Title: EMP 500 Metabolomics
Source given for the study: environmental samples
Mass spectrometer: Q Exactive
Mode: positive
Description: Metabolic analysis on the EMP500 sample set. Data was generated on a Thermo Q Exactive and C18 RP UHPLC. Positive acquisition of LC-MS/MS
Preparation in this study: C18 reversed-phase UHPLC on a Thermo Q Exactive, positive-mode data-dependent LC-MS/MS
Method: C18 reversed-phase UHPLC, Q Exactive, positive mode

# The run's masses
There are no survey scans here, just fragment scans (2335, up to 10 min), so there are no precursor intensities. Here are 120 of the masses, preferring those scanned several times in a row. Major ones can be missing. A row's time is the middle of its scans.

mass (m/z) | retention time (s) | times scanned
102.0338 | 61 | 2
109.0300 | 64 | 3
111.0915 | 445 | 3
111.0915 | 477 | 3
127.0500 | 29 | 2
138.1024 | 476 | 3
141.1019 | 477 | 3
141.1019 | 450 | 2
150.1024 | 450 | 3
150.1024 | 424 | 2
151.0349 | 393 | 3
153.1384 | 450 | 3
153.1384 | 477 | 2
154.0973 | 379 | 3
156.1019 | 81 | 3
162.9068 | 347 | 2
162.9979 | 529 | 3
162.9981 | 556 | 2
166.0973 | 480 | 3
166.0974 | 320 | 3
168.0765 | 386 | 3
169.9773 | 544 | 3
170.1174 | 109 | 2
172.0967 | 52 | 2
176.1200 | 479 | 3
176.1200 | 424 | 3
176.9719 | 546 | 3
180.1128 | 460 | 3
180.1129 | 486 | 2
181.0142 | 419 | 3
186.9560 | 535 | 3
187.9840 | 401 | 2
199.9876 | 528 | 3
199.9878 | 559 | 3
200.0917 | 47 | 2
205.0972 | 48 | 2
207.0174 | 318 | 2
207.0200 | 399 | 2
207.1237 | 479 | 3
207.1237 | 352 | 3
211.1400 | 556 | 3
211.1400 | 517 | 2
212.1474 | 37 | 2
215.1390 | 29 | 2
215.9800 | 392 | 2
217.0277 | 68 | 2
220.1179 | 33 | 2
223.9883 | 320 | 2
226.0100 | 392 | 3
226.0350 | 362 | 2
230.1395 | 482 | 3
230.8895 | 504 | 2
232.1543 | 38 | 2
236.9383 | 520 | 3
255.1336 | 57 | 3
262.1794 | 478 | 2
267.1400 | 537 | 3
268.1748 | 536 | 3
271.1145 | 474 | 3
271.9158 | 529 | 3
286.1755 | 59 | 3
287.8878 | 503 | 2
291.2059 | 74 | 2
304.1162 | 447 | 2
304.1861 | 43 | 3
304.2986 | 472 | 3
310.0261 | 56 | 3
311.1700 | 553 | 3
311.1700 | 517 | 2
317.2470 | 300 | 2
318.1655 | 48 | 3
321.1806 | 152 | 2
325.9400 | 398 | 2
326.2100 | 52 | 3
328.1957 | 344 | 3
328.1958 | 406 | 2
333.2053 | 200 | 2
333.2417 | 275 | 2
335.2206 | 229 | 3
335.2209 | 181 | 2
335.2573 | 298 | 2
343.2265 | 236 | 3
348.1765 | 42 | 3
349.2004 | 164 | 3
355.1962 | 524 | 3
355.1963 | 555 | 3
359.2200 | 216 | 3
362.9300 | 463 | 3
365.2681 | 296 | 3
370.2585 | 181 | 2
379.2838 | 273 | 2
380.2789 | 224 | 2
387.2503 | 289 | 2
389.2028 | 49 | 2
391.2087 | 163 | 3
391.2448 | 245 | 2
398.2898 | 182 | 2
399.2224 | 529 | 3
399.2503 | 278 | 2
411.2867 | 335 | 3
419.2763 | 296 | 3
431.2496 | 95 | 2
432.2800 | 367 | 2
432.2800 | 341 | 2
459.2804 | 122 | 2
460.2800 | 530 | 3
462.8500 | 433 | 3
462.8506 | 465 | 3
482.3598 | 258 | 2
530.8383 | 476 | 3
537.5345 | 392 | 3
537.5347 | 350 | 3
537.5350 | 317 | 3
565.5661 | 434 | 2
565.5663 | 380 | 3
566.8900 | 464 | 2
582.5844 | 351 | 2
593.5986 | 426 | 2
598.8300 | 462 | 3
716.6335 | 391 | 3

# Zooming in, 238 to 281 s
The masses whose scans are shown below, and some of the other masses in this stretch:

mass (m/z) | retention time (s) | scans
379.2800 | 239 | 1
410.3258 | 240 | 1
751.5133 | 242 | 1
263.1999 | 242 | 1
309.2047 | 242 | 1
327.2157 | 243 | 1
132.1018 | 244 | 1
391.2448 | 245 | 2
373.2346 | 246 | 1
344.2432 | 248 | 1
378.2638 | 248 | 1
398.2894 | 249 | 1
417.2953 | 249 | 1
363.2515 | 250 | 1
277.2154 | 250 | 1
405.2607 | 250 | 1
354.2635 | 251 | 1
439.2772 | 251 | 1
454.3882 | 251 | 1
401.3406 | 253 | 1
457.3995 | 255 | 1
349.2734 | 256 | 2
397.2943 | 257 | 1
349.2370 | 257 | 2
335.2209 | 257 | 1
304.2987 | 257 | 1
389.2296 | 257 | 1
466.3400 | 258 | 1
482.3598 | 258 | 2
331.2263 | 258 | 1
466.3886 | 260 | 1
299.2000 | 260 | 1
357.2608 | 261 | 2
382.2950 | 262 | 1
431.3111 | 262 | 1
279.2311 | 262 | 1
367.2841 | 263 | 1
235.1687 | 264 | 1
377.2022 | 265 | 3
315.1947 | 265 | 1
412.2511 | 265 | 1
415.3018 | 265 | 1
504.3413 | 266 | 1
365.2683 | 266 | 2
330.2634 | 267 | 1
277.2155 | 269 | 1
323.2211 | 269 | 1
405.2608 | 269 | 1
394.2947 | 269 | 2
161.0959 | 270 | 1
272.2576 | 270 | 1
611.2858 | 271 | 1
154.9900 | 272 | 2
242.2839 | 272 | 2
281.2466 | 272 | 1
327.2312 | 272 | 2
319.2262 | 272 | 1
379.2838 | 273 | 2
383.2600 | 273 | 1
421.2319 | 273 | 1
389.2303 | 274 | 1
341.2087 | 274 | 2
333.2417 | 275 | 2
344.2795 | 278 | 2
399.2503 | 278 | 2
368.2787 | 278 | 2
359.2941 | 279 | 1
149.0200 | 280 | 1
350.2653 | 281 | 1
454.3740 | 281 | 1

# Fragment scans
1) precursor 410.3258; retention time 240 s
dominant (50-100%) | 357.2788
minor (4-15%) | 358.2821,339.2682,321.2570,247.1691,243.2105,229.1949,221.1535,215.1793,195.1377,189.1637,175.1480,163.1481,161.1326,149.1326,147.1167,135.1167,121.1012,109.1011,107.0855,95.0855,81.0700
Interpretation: Putatively Deoxycholic acid (C24H40O4, [M+NH4]+): CC(CCC(=O)O)C1CCC2C3CCC4CC(O)CCC4(C)C3CC(O)C12C The spectrum does not separate it from ChenoDeoxyCholic acid (CC(CCC(=O)O)C1CCC2C3C(O)CC4CC(O)CCC4(C)C3CCC12C).
Peaks:
  81.0700 C6H9+
  95.0855 C7H11+
  107.0855 C8H11+
  109.1011 C8H13+
  121.1012 C9H13+
  135.1167 C10H15+
  147.1167 C11H15+
  149.1326 C11H17+
  161.1326 C12H17+
  163.1481 C12H19+
  175.1480 C13H19+
  189.1637 C14H21+
  195.1377 C12H19O2+
  215.1793 C16H23+
  221.1535 C14H21O2+
  321.2570 C24H33+
  339.2682 C24H35O+
  357.2788 C24H37O2+ (loss of 2 H2O + NH3)

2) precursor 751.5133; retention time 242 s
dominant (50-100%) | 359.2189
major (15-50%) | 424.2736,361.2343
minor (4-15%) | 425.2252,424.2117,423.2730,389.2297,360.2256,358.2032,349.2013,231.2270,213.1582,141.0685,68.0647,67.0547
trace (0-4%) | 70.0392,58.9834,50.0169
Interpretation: Likely formula C22H36O4 ([2M+Na]+, ion C44H72NaO8+). Another ion of the same compound would help confirm this. Confidence 0.74.
Peaks:
  67.0547 C5H7+
  349.2013 C20H29O5+
  359.2189 C20H32NaO4+
  361.2343 C20H34NaO4+
  389.2297 C21H34NaO5+

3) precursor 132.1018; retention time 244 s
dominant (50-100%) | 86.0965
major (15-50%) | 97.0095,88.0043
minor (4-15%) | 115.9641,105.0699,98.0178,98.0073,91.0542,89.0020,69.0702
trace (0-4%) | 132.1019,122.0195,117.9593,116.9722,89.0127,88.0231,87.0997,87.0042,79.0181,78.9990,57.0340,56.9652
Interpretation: Likely formula C6H13NO2 ([M+H]+, ion C6H14NO2+). Confidence 0.98.
Peaks:
  69.0702 C5H9+ (loss of CH5NO2)
  86.0965 C5H12N+ (loss of CH2O2)
  132.1019 C6H14NO2+ (precursor)
Structure candidates for C6H13NO2 [M+H]+, most likely first:
  0.13 Leucine, CC(C)CC(N)C(=O)O
  0.06 Isoleucine, CCC(C)C(N)C(=O)O
  0.04 Norleucine, CCCCC(N)C(=O)O
  0.77 something else

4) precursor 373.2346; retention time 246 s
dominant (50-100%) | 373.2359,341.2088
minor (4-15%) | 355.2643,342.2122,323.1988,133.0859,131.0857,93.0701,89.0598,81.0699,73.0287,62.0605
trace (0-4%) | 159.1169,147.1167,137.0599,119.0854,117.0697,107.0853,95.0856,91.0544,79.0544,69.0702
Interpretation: Likely formula C21H34O4 ([M+Na]+, ion C21H34NaO4+). Confidence 0.95.
Peaks:
  69.0702 C5H9+
  73.0287 C3H5O2+
  79.0544 C6H7+
  81.0699 C6H9+
  91.0544 C7H7+
  93.0701 C7H9+
  95.0856 C7H11+
  107.0853 C8H11+
  117.0697 C9H9+
  119.0854 C9H11+
  131.0857 C10H11+
  137.0599 C8H9O2+
  147.1167 C11H15+
  159.1169 C12H15+
  341.2088 C20H30NaO3+ (loss of CH4O)
  373.2359 C21H34NaO4+ (precursor)

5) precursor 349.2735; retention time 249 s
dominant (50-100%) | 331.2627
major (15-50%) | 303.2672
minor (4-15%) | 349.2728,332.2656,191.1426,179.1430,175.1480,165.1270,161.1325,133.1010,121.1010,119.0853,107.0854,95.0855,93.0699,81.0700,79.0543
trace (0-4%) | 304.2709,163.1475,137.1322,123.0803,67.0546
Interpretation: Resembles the [M+H-2H2O]+ spectrum of FA 18:2;O3 (m/z 293.2111); the precursor differs by +C4H8. 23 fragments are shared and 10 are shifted. That gives C22H37O3+. The formula is firmer than the structure.
Peaks:
  67.0546 C5H7+
  79.0543 C6H7+
  81.0700 C6H9+
  93.0699 C7H9+
  95.0855 C7H11+
  107.0854 C8H11+
  119.0853 C9H11+
  121.1010 C9H13+
  123.0803 C8H11O+
  133.1010 C10H13+
  137.1322 C10H17+
  161.1325 C12H17+
  163.1475 C12H19+
  165.1270 C11H17O+
  175.1480 C13H19+
  179.1430 C12H19O+
  191.1426 C13H19O+
  303.2672 C21H35O+ (loss of CH2O2)
  331.2627 C22H35O2+ (loss of H2O)
  349.2728 C22H37O3+ (precursor)

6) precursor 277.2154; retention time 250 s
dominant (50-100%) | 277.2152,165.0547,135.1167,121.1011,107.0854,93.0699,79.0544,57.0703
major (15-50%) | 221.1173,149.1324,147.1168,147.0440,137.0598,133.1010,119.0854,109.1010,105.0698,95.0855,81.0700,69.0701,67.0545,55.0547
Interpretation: Ion formula C18H29O2+; adduct and structure open. Confidence 1.00. Class: Fatty Acyls.
Peaks:
  55.0547 C4H7+
  57.0703 C4H9+
  67.0545 C5H7+
  69.0701 C5H9+
  79.0544 C6H7+
  81.0700 C6H9+
  93.0699 C7H9+
  95.0855 C7H11+
  105.0698 C8H9+
  107.0854 C8H11+
  109.1010 C8H13+
  119.0854 C9H11+
  121.1011 C9H13+
  133.1010 C10H13+
  135.1167 C10H15+
  137.0598 C8H9O2+
  147.1168 C11H15+
  149.1324 C11H17+
  277.2152 C18H29O2+ (precursor)

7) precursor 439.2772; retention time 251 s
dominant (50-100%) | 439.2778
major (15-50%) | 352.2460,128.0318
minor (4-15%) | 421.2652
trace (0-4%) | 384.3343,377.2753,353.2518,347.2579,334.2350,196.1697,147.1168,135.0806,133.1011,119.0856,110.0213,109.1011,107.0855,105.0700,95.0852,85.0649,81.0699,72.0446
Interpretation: Likely formula C21H40N2O6 ([M+Na]+, ion C21H40N2NaO6+). Confidence 0.94.
Peaks:
  72.0446 C3H6NO+
  81.0699 C6H9+
  85.0649 C5H9O+
  95.0852 C7H11+
  105.0700 C8H9+
  107.0855 C8H11+
  109.1011 C8H13+
  110.0213 C3H5NNaO2+
  119.0856 C9H11+
  128.0318 C3H7NNaO3+
  133.1011 C10H13+
  135.0806 C9H11O+
  147.1168 C11H15+
  196.1697 C12H22NO+
  334.2350 C18H33NNaO3+
  352.2460 C18H35NNaO4+ (loss of C3H5NO2)
  421.2652 C21H38N2NaO5+ (loss of H2O)
  439.2778 C21H40N2NaO6+ (precursor)
Structure candidates for C21H40N2O6 [M+Na]+, most likely first:
  0.09 CCCCCCCCCCCCCC(O)CC(=O)NCC(=O)NC(CO)C(=O)O (in silico)
  0.07 CC(C)CCCCCCCCCCC(O)CC(=O)NCC(=O)NC(CO)C(=O)O (in silico)
  0.84 something else

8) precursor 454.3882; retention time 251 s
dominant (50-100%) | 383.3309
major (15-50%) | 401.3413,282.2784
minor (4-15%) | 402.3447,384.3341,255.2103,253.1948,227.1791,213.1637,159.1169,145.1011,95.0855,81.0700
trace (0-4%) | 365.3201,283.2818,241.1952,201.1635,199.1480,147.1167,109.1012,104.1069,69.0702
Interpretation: Ion formula C27H52NO4+; adduct and structure open. Confidence 1.00.
Peaks:
  81.0700 C6H9+
  95.0855 C7H11+
  145.1011 C11H13+
  159.1169 C12H15+
  213.1637 C16H21+
  227.1791 C17H23+
  282.2784 C18H36NO+
  383.3309 C27H43O+
  401.3413 C27H45O2+ (loss of 2 H2O + NH3)

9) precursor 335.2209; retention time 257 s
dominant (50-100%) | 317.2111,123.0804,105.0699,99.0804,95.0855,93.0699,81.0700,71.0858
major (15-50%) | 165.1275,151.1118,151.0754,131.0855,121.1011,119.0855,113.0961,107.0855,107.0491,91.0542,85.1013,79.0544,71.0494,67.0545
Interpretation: Ion formula C20H31O4+; adduct and structure open. Confidence 1.00.
Peaks:
  67.0545 C5H7+
  71.0494 C4H7O+
  71.0858 C5H11+
  79.0544 C6H7+
  81.0700 C6H9+
  85.1013 C6H13+
  91.0542 C7H7+
  93.0699 C7H9+
  95.0855 C7H11+
  99.0804 C6H11O+
  105.0699 C8H9+
  107.0491 C7H7O+
  107.0855 C8H11+
  113.0961 C7H13O+
  119.0855 C9H11+
  121.1011 C9H13+
  123.0804 C8H11O+
  131.0855 C10H11+
  151.0754 C9H11O2+
  151.1118 C10H15O+
  165.1275 C11H17O+
  317.2111 C20H29O3+ (loss of H2O)

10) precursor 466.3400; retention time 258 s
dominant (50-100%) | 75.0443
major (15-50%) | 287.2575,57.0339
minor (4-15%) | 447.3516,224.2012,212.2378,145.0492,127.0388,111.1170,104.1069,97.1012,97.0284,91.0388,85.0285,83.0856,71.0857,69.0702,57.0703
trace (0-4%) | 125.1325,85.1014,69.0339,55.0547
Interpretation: Tentative composition C23H48NO8+. Confidence 0.70.
Peaks:
  57.0339 C3H5O+
  57.0703 C4H9+
  69.0702 C5H9+
  71.0857 C5H11+
  75.0443 C3H7O2+
  83.0856 C6H11+
  85.0285 C4H5O2+
  91.0388 C3H7O3+
  97.0284 C5H5O2+
  97.1012 C7H13+
  111.1170 C8H15+
  127.0388 C6H7O3+
  145.0492 C6H9O4+
  212.2378 C14H30N+
  224.2012 C14H26NO+
  287.2575 C17H35O3+

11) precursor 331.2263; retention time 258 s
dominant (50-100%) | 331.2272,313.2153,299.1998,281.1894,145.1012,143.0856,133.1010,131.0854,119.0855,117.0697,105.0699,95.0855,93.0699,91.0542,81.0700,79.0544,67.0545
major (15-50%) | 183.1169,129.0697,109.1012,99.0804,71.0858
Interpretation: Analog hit: FA 20:4;O | [M+H-H2O]+ | delta +27.9949 | +CO. 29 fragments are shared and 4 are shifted. Ion formula C21H31O3+. The formula is firmer than the structure.
Peaks:
  67.0545 C5H7+
  71.0858 C5H11+
  79.0544 C6H7+
  81.0700 C6H9+
  91.0542 C7H7+
  93.0699 C7H9+
  95.0855 C7H11+
  99.0804 C6H11O+
  105.0699 C8H9+
  109.1012 C8H13+
  117.0697 C9H9+
  119.0855 C9H11+
  129.0697 C10H9+
  131.0854 C10H11+
  133.1010 C10H13+
  143.0856 C11H11+
  145.1012 C11H13+
  183.1169 C14H15+
  313.2153 C21H29O2+ (loss of H2O)
  331.2272 C21H31O3+ (precursor)

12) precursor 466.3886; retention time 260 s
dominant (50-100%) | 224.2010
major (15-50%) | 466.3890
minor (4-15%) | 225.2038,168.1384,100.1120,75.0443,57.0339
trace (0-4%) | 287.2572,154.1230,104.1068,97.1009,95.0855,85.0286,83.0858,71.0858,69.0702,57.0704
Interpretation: Tentative composition C28H52NO4+. Confidence 0.75.
Peaks:
  57.0339 C3H5O+
  75.0443 C3H7O2+
  100.1120 C6H14N+
  168.1384 C10H18NO+
  224.2010 C14H26NO+
  466.3890 C28H52NO4+ (precursor)

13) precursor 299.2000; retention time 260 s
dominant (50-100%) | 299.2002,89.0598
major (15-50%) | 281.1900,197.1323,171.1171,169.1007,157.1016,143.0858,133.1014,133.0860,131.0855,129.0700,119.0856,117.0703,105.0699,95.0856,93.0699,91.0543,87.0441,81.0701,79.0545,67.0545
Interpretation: Ion formula C20H27O2+; adduct and structure open. Confidence 1.00.
Peaks:
  67.0545 C5H7+
  79.0545 C6H7+
  81.0701 C6H9+
  87.0441 C4H7O2+
  91.0543 C7H7+
  93.0699 C7H9+
  95.0856 C7H11+
  105.0699 C8H9+
  117.0703 C9H9+
  119.0856 C9H11+
  129.0700 C10H9+
  131.0855 C10H11+
  133.1014 C10H13+
  143.0858 C11H11+
  157.1016 C12H13+
  169.1007 C13H13+
  171.1171 C13H15+
  197.1323 C15H17+
  281.1900 C20H25O+ (loss of H2O)
  299.2002 C20H27O2+ (precursor)

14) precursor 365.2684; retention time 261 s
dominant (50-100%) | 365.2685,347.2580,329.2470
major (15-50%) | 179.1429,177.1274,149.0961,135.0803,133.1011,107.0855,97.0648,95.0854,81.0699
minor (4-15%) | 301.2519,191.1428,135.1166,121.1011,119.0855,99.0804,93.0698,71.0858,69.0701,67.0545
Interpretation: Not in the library, but it fragments like 6-Oxocativic acid (CC1=CC(=O)C2C(C)(C)CCCC2(C)C1CCC(C)CC(=O)O) offset by +44.0262 = +C2H4O. 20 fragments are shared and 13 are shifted. That gives C22H36O4 ([M+H]+). Treat the relationship as a lead only.
Peaks:
  81.0699 C6H9+
  93.0698 C7H9+
  95.0854 C7H11+
  97.0648 C6H9O+
  107.0855 C8H11+
  119.0855 C9H11+
  121.1011 C9H13+
  133.1011 C10H13+
  135.0803 C9H11O+
  135.1166 C10H15+
  149.0961 C10H13O+
  177.1274 C12H17O+
  179.1429 C12H19O+
  191.1428 C13H19O+
  301.2519 C21H33O+ (loss of CH2O2 + H2O)
  329.2470 C22H33O2+ (loss of 2 H2O)
  347.2580 C22H35O3+ (loss of H2O)
  365.2685 C22H37O4+ (precursor)

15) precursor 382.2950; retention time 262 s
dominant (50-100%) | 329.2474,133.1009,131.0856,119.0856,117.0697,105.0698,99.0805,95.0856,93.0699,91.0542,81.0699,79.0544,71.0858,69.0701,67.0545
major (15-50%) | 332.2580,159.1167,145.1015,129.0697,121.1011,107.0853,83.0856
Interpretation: Comes out with scan 14, and the two masses fit one molecule, C22H36O4, as [M+H]+ there and [M+NH4]+ here. That would make the ion C22H40NO4+.
Peaks:
  67.0545 C5H7+
  69.0701 C5H9+
  71.0858 C5H11+
  79.0544 C6H7+
  81.0699 C6H9+
  83.0856 C6H11+
  91.0542 C7H7+
  93.0699 C7H9+
  95.0856 C7H11+
  99.0805 C6H11O+
  105.0698 C8H9+
  107.0853 C8H11+
  117.0697 C9H9+
  119.0856 C9H11+
  121.1011 C9H13+
  129.0697 C10H9+
  131.0856 C10H11+
  133.1009 C10H13+
  145.1015 C11H13+
  159.1167 C12H15+
  329.2474 C22H33O2+ (loss of 2 H2O + NH3)
  332.2580 C21H34NO2+

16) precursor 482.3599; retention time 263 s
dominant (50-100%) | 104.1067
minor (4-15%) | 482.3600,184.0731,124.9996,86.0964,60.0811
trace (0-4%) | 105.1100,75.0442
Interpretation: Lipid LPC O-16:0 (C24H52NO6P, [M+H]+), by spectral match.
Peaks:
  60.0811 C3H10N+
  75.0442 C3H7O2+
  86.0964 C5H12N+
  104.1067 C5H14NO+
  124.9996 C2H6O4P+
  184.0731 C5H15NO4P+
  482.3600 C24H53NO6P+ (precursor)

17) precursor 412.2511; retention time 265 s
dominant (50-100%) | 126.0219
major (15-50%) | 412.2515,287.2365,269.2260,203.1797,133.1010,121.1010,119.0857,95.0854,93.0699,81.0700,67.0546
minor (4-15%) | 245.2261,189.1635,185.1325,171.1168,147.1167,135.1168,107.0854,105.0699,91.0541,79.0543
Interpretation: [M+H]+ of FA 20:4 amide of taurine, C22H37NO4S; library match, given at the level the spectrum supports.
Peaks:
  67.0546 C5H7+
  79.0543 C6H7+
  81.0700 C6H9+
  91.0541 C7H7+
  93.0699 C7H9+
  95.0854 C7H11+
  105.0699 C8H9+
  107.0854 C8H11+
  119.0857 C9H11+
  121.1010 C9H13+
  126.0219 C2H8NO3S+
  133.1010 C10H13+
  135.1168 C10H15+
  147.1167 C11H15+
  171.1168 C13H15+
  185.1325 C14H17+
  189.1635 C14H21+
  203.1797 C15H23+
  245.2261 C18H29+
  269.2260 C20H29+
  287.2365 C20H31O+
  412.2515 C22H38NO4S+ (precursor)

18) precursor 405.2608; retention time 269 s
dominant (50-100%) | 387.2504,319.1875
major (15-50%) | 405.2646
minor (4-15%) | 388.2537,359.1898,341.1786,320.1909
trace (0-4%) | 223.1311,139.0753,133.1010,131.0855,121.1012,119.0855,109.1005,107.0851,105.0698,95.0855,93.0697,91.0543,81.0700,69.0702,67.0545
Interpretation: Likely formula C22H38O5 ([M+Na]+, ion C22H38NaO5+). Confidence 0.90.
Peaks:
  319.1875 C17H28NaO4+ (loss of C5H10O)
  387.2504 C22H36NaO4+ (loss of H2O)
  405.2646 C22H38NaO5+ (precursor)

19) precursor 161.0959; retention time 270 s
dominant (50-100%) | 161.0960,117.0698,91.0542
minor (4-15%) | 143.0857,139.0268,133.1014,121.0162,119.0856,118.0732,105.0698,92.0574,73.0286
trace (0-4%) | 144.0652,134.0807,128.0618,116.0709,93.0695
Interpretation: Ion formula C11H13O+; adduct and structure open. Confidence 1.00.
Peaks:
  91.0542 C7H7+ (loss of C4H6O)
  105.0698 C8H9+ (loss of C3H4O)
  117.0698 C9H9+ (loss of C2H4O)
  119.0856 C9H11+ (loss of C2H2O)
  133.1014 C10H13+ (loss of CO)
  143.0857 C11H11+ (loss of H2O)
  161.0960 C11H13O+ (precursor)
Structure candidates, most likely first:
  0.06 5-phenylvaleric acid, O=C(O)CCCCc1ccccc1 as [M+H-H2O]+
  0.06 3-Phenylpent-4-enal, C=CC(CC=O)c1ccccc1 as [M+H]+
  0.04 5-hydroxy-5-phenylpentanal, O=CCCCC(O)c1ccccc1 as [M+H-H2O]+
  0.84 something else

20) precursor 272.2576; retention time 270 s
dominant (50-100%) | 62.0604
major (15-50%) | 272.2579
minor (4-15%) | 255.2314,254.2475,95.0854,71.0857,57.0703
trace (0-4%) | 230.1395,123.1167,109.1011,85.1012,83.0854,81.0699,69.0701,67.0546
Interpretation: Putatively Myristoyl Ethanolamide (C16H33NO2, [M+H]+): C(CCCCCC)CCCCCCC(=O)NCCO In shorthand, NAE 14:0. Branching and double-bond position are not determined by this spectrum.
Peaks:
  57.0703 C4H9+
  62.0604 C2H8NO+
  67.0546 C5H7+
  69.0701 C5H9+
  71.0857 C5H11+
  81.0699 C6H9+
  83.0854 C6H11+
  85.1012 C6H13+
  95.0854 C7H11+
  254.2475 C16H32NO+ (loss of H2O)
  272.2579 C16H34NO2+ (precursor)

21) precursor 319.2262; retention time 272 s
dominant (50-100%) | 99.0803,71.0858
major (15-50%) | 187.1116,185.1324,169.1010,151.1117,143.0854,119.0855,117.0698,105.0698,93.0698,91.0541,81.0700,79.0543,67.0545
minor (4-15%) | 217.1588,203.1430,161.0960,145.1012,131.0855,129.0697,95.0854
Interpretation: Ion formula C20H31O3+; adduct and structure open. Confidence 1.00.
Peaks:
  67.0545 C5H7+
  71.0858 C5H11+
  79.0543 C6H7+
  81.0700 C6H9+
  91.0541 C7H7+
  93.0698 C7H9+
  95.0854 C7H11+
  99.0803 C6H11O+
  105.0698 C8H9+
  117.0698 C9H9+
  119.0855 C9H11+
  129.0697 C10H9+
  131.0855 C10H11+
  143.0854 C11H11+
  145.1012 C11H13+
  151.1117 C10H15O+
  161.0960 C11H13O+
  169.1010 C13H13+
  185.1324 C14H17+
  187.1116 C13H15O+
  203.1430 C14H19O+
  217.1588 C15H21O+

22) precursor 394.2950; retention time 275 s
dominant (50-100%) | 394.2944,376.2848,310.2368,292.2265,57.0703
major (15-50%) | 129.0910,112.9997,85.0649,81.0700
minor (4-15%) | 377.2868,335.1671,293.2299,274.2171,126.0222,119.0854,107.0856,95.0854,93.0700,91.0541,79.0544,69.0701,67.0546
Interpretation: Ion formula C23H40NO4+; adduct and structure open. Confidence 0.98.
Peaks:
  57.0703 C4H9+
  67.0546 C5H7+
  69.0701 C5H9+
  79.0544 C6H7+
  81.0700 C6H9+
  85.0649 C5H9O+
  91.0541 C7H7+
  93.0700 C7H9+
  95.0854 C7H11+
  107.0856 C8H11+
  119.0854 C9H11+
  129.0910 C7H13O2+
  274.2171 C18H28NO+
  292.2265 C18H30NO2+
  310.2368 C18H32NO3+ (loss of C5H8O)
  376.2848 C23H38NO3+ (loss of H2O)
  394.2944 C23H40NO4+ (precursor)

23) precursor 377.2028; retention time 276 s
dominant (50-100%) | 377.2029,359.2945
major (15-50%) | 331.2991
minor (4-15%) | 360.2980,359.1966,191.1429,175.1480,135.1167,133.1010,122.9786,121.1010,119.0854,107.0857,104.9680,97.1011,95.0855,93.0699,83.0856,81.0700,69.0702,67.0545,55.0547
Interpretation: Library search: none. Formula: undetermined. Small ions: 135.1167 C10H15+, 133.1010 C10H13+, 121.1010 C9H13+, 119.0854 C9H11+, 107.0857 C8H11+, 97.1011 C7H13+, 95.0855 C7H11+, 93.0699 C7H9+, 83.0856 C6H11+, 81.0700 C6H9+, 69.0702 C5H9+, 67.0545 C5H7+, 55.0547 C4H7+.

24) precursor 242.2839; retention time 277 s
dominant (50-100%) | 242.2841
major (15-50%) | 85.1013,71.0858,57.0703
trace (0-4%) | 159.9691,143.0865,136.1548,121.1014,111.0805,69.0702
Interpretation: Ion formula C16H36N+; adduct and structure open. Confidence 1.00. Class: Organonitrogen compounds.
Peaks:
  57.0703 C4H9+
  71.0858 C5H11+
  85.1013 C6H13+
  242.2841 C16H36N+ (precursor)

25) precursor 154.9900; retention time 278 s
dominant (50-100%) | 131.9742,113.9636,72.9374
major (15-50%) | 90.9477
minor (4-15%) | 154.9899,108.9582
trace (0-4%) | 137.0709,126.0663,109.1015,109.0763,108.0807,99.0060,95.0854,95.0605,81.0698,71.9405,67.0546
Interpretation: Likely inorganic or metal-containing ion. Confidence 0.80.

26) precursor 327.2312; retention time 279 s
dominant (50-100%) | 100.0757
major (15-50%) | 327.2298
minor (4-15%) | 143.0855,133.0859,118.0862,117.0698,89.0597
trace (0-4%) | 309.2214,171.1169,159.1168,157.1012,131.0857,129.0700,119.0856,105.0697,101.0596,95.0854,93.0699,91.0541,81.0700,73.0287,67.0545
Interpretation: Tentative composition C22H31O2+. Much of the strong signal is not assigned to this ion.

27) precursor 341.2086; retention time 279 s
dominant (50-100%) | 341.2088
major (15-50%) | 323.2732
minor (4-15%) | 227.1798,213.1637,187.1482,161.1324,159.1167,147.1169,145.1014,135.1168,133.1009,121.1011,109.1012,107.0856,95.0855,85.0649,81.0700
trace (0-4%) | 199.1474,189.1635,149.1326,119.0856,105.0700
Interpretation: Ion formula C20H30NaO3+; adduct and structure open. Another ion of the same compound would help confirm this. Confidence 0.94.
Peaks:
  81.0700 C6H9+
  85.0649 C5H9O+
  95.0855 C7H11+
  105.0700 C8H9+
  107.0856 C8H11+
  109.1012 C8H13+
  119.0856 C9H11+
  121.1011 C9H13+
  133.1009 C10H13+
  135.1168 C10H15+
  145.1014 C11H13+
  147.1169 C11H15+
  149.1326 C11H17+
  159.1167 C12H15+
  161.1324 C12H17+
  187.1482 C14H19+
  189.1635 C14H21+
  199.1474 C15H19+
  213.1637 C16H21+
  227.1798 C17H23+
  341.2088 C20H30NaO3+ (precursor)

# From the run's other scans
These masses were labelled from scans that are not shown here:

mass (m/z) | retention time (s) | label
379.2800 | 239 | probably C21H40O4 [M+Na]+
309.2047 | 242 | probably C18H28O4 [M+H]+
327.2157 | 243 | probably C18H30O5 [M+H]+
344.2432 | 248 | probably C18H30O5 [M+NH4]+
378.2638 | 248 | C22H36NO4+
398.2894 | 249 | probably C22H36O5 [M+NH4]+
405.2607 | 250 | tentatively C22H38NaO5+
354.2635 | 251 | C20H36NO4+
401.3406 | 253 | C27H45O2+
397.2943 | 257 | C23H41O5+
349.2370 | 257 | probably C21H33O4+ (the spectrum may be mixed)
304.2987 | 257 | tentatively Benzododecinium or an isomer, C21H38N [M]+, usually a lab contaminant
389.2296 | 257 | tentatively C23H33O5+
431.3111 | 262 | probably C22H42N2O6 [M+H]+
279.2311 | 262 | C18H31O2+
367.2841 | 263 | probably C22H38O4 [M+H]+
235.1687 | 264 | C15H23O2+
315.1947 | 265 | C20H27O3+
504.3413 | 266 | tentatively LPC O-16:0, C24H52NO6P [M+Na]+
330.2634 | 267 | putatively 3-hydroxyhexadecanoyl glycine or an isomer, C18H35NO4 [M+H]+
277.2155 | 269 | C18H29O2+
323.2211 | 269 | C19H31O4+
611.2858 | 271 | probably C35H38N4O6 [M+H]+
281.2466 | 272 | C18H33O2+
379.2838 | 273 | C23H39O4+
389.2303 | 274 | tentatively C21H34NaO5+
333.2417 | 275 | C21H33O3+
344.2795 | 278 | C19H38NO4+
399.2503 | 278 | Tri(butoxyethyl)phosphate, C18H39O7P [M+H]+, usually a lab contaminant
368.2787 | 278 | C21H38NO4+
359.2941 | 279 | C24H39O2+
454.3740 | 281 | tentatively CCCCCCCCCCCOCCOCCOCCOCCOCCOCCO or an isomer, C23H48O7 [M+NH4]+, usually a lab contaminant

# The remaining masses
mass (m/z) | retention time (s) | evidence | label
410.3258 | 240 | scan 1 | putatively Deoxycholic acid or an isomer, C24H40O4 [M+NH4]+
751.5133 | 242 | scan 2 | probably C22H36O4 [2M+Na]+
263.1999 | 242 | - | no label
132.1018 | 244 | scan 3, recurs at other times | probably C6H13NO2 [M+H]+ (perhaps background, or a peak's tail)
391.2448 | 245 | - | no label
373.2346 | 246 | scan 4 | probably C21H34O4 [M+Na]+
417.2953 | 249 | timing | probably [M+H]+ of the molecule that gives 439.2772 (C21H40N2O6)
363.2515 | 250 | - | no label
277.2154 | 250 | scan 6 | C18H29O2+
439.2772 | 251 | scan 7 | probably C21H40N2O6 [M+Na]+
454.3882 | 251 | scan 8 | C27H52NO4+
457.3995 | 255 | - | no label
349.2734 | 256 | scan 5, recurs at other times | C22H37O3+ (perhaps background, or a peak's tail)
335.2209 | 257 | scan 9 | C20H31O4+
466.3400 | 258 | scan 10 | tentatively C23H48NO8+
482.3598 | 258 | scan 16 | putatively LPC O-16:0, C24H52NO6P [M+H]+
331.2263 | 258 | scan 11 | C21H31O3+
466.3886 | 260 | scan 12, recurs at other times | tentatively C28H52NO4+ (perhaps background, or a peak's tail)
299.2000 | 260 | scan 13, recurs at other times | C20H27O2+ (perhaps background, or a peak's tail)
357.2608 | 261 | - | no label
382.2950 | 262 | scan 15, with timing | probably [M+NH4]+ of the molecule that gives 365.2683 (C22H36O4)
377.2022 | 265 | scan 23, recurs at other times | no label (perhaps background, or a peak's tail)
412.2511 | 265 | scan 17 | putatively FA 20:4 amide of taurine, C22H37NO4S [M+H]+
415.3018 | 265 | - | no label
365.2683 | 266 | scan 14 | probably C22H36O4 [M+H]+
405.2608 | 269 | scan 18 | probably C22H38O5 [M+Na]+
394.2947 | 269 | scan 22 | C23H40NO4+
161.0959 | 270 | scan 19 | C11H13O+
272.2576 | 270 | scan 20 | putatively Myristoyl Ethanolamide or an isomer, C16H33NO2 [M+H]+
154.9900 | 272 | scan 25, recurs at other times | probably an inorganic or metal-containing ion (perhaps background, or a peak's tail)
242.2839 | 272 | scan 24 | C16H36N+
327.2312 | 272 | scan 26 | tentatively C22H31O2+ (the spectrum may be mixed)
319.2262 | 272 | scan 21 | C20H31O3+
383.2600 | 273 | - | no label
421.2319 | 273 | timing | probably [M+Na]+ of the molecule that gives 399.2503 (Tri(butoxyethyl)phosphate), usually a lab contaminant
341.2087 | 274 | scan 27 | probably C20H30NaO3+
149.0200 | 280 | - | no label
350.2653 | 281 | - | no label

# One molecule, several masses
- At 251 s, 2 masses probably come from one molecule, C21H40N2O6: 439.2772 [M+Na]+ and 417.2953 [M+H]+.
- At 266 s, 2 masses probably come from one molecule, C22H36O4: 365.2683 [M+H]+ and 382.2950 [M+NH4]+.
- At 278 s, 2 masses probably come from one molecule, Tri(butoxyethyl)phosphate (C18H39O7P), usually a lab contaminant: 399.2503 [M+H]+ and 421.2319 [M+Na]+.